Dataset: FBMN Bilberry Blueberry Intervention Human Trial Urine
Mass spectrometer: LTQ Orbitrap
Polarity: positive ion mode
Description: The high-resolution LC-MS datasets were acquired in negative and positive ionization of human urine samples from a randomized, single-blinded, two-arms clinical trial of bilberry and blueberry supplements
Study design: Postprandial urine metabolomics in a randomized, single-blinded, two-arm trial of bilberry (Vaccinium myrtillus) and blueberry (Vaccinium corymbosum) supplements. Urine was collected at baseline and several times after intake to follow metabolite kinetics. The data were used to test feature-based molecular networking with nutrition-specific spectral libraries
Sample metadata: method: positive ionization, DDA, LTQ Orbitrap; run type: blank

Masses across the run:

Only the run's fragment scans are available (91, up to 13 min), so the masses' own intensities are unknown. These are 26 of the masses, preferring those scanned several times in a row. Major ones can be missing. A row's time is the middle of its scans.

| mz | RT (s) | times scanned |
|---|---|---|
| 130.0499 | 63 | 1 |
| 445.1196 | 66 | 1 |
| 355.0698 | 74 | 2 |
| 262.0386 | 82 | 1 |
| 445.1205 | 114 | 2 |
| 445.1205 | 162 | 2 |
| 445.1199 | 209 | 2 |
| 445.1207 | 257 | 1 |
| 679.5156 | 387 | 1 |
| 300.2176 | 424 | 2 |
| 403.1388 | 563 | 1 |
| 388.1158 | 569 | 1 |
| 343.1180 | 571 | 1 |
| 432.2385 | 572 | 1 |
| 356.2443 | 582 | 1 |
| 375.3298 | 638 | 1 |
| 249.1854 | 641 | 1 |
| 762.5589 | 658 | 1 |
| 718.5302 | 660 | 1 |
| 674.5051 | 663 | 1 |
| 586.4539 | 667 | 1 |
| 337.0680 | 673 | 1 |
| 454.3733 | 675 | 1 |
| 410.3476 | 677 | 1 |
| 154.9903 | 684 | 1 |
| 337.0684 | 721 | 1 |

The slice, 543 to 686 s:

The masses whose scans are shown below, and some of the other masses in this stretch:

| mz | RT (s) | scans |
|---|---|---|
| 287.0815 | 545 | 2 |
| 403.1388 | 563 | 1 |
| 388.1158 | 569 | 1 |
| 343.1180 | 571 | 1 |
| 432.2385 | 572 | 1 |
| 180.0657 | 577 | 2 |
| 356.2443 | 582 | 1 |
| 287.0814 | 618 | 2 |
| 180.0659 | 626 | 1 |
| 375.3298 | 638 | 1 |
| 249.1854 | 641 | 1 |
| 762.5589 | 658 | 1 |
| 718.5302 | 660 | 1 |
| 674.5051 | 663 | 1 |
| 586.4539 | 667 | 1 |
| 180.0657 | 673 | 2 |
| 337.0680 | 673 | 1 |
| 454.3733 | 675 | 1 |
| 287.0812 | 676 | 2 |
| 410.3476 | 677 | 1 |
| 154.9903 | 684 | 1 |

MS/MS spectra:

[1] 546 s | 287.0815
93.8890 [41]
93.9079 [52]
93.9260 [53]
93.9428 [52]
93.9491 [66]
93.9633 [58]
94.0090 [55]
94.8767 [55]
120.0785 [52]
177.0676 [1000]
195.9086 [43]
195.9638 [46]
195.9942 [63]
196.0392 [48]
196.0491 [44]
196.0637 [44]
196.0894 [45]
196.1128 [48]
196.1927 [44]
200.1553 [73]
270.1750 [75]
Tentative composition C9H21O6P2+. A better scan would help confirm this. Confidence 0.70.
Fragment ions: 177.0676: C7H14O3P+
Chance of each structure for C9H20O6P2 [M+H]+: CCC1(COP(C)(=O)OC)COP(C)(=O)OC1, p=0.25; other, p=0.75

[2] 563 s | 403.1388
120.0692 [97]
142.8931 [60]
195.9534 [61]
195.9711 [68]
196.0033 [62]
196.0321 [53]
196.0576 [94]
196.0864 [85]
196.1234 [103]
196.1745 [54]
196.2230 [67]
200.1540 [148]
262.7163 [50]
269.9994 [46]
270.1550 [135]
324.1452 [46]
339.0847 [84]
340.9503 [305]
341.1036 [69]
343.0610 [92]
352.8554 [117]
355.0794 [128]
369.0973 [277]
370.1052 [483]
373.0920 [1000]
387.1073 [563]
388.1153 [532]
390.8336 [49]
Ion C21H23O8+, likely [M+H]+ of C21H22O8; structure open. Confidence 0.90.
Fragment ions: 196.1234: C15H16+•; 339.0847: C19H15O6+; 355.0794: C19H15O7+; 369.0973: C20H17O7+; 370.1052: C20H18O7+•; 373.0920: C19H17O8+; 387.1073: C20H19O8+; 388.1153: C20H20O8+•
Chance of each structure for C21H22O8 [M+H]+: Hexamethylquercetagetin, COc1ccc(-c2oc3cc(OC)c(OC)c(OC)c3c(=O)c2OC)cc1OC, p=0.10; Nobiletin, COc1ccc(-c2cc(=O)c3c(OC)c(OC)c(OC)c(OC)c3o2)cc1OC, p=0.05; other, p=0.85

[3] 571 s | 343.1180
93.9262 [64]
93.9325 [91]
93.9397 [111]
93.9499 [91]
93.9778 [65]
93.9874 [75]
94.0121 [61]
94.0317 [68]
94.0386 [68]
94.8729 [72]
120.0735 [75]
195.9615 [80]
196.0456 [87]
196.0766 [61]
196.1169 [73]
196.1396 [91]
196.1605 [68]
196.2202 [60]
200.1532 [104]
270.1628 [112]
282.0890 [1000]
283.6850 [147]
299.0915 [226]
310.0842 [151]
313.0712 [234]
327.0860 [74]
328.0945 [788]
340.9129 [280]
Ion C19H19O6+, likely [M+H]+ of C19H18O6; structure open. Confidence 0.90.
Fragment ions: 282.0890: C17H14O4+•; 299.0915: C17H15O5+; 327.0860: C18H15O6+; 328.0945: C18H16O6+•
Chance of each structure for C19H18O6 [M+H]+: zapotin, COc1cccc(OC)c1-c1cc(=O)c2c(OC)c(OC)ccc2o1, p=0.10; Scutellarein tetramethyl ether, COc1ccc(-c2cc(=O)c3c(OC)c(OC)c(OC)cc3o2)cc1, p=0.03; other, p=0.87

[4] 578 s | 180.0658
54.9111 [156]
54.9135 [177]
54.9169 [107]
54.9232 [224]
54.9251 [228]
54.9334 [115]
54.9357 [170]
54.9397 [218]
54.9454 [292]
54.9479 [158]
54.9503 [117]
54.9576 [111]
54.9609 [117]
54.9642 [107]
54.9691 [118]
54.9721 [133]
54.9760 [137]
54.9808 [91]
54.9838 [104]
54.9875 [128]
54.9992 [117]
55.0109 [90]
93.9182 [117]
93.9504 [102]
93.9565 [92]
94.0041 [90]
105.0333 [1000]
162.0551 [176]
Tentatively Hippuric acid, O=C(O)CNC(=O)c1ccccc1 or a related isomer (C9H9NO3, [M+H]+). Much of the strong signal is not assigned to this ion.

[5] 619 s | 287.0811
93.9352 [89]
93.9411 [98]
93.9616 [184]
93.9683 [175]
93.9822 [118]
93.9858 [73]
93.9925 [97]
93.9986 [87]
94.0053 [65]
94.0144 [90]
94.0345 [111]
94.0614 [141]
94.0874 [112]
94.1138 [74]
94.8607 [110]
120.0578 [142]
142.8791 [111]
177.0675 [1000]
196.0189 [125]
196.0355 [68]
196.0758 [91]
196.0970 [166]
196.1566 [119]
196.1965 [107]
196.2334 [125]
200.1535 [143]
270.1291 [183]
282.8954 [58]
Tentative composition C9H21O6P2+. A better scan would help confirm this. Much of the strong signal is not assigned to this ion.

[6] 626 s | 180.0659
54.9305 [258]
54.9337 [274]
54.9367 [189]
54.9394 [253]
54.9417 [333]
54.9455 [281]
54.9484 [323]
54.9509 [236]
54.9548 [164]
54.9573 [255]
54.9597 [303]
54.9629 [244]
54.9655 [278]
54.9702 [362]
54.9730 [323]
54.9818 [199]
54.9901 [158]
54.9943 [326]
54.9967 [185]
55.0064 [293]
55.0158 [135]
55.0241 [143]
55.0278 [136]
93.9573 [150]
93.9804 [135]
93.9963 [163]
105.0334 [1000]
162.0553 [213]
Tentatively Hippuric acid, O=C(O)CNC(=O)c1ccccc1 or a related isomer (C9H9NO3, [M+H]+). Much of the strong signal is not assigned to this ion.

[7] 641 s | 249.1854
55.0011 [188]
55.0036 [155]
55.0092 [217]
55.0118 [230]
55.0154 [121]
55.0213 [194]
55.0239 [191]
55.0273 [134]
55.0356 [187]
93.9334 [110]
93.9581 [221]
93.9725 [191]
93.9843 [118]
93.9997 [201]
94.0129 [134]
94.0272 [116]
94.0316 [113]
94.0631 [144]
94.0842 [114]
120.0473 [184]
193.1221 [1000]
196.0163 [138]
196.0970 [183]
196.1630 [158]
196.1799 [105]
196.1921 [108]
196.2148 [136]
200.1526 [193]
Tentative composition C16H25O2+. A better scan would help confirm this. Much of the strong signal is not assigned to this ion.

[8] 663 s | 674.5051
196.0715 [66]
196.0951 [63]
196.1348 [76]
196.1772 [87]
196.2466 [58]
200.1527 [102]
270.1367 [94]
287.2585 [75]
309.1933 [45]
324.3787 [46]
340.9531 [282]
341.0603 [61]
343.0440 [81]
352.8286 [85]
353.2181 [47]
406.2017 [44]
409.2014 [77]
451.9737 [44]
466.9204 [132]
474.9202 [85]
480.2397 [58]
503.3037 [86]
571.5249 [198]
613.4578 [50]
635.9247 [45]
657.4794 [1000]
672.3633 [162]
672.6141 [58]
Neutral losses: NH3 to 657.4794. Formula candidates: C37H69N3NaO6+ 0.97. Top candidate: [M+Na]+ of C37H69N3O6. If C37H69N3NaO6+: fragment formulas: 657.4794 C37H66N2NaO6+, 196.1772 C9H23N3Na+, 196.0715 C8H10N3O3+.

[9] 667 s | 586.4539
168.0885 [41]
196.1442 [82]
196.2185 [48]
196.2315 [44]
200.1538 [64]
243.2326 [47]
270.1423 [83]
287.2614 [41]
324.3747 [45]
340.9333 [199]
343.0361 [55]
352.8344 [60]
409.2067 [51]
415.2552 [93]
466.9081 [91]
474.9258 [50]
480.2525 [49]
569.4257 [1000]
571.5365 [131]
Neutral losses: NH3 to 569.4257. Formula candidates: C33H61N3NaO4+ 0.15.

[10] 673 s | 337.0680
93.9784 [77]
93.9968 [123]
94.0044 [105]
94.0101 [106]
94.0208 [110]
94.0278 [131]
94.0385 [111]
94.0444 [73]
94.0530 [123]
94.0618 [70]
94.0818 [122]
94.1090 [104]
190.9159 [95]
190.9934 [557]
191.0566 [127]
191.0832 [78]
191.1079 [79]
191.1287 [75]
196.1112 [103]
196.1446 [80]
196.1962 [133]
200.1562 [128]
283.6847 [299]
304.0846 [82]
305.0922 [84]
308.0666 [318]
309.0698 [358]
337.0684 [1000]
Tentative composition C23H13OS+. A better scan would help confirm this.

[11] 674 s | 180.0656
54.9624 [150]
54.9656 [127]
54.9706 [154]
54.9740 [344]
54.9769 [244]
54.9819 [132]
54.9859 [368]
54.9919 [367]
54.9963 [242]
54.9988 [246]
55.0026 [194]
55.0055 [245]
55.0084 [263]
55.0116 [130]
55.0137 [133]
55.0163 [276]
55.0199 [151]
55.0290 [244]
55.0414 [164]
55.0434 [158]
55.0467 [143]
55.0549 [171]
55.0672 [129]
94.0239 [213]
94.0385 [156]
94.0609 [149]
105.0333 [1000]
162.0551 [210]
Tentatively Hippuric acid, O=C(O)CNC(=O)c1ccccc1 or a related isomer (C9H9NO3, [M+H]+). Much of the strong signal is not assigned to this ion.

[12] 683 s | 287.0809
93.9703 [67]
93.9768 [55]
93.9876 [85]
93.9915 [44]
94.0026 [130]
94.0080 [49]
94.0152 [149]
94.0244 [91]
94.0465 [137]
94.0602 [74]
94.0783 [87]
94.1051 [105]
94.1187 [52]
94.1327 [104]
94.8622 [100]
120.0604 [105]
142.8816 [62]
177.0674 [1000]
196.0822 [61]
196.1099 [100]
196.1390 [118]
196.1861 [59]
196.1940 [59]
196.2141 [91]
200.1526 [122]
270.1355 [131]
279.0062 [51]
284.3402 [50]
Tentative composition C9H21O6P2+. A better scan would help confirm this. Much of the strong signal is not assigned to this ion.

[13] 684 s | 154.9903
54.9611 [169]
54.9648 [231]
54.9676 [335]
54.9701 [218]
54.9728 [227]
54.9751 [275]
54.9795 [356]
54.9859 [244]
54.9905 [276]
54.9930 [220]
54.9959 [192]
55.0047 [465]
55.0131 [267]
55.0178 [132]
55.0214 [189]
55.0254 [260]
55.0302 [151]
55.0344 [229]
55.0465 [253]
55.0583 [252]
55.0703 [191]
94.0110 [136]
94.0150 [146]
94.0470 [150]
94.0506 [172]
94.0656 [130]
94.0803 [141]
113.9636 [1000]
Reads as inorganic or metal-containing ion. A better scan would help confirm this. Confidence 0.72.

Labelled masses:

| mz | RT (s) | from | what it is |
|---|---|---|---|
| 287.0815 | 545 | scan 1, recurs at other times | tentatively C9H21O6P2+ (perhaps background, or a peak's tail) |
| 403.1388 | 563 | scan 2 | probably C21H22O8 [M+H]+ |
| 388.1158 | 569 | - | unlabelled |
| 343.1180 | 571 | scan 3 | probably C19H18O6 [M+H]+ |
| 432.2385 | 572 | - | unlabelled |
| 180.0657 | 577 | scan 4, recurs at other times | tentatively Hippuric acid or an isomer, C9H9NO3 [M+H]+ (the spectrum may be mixed) (perhaps background, or a peak's tail) |
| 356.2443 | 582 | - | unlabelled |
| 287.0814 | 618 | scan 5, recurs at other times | tentatively C9H21O6P2+ (the spectrum may be mixed) (perhaps background, or a peak's tail) |
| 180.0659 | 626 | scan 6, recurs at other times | tentatively Hippuric acid or an isomer, C9H9NO3 [M+H]+ (the spectrum may be mixed) (perhaps background, or a peak's tail) |
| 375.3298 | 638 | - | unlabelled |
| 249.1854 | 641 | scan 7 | tentatively C16H25O2+ (the spectrum may be mixed) |
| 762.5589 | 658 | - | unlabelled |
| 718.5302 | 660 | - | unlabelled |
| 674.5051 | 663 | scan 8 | unlabelled |
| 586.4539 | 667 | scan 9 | unlabelled |
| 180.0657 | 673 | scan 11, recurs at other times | tentatively Hippuric acid or an isomer, C9H9NO3 [M+H]+ (the spectrum may be mixed) (perhaps background, or a peak's tail) |
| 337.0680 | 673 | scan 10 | tentatively C23H13OS+ |
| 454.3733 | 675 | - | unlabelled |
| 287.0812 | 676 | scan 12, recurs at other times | tentatively C9H21O6P2+ (the spectrum may be mixed) (perhaps background, or a peak's tail) |
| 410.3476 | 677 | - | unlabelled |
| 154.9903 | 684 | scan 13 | probably an inorganic or metal-containing ion |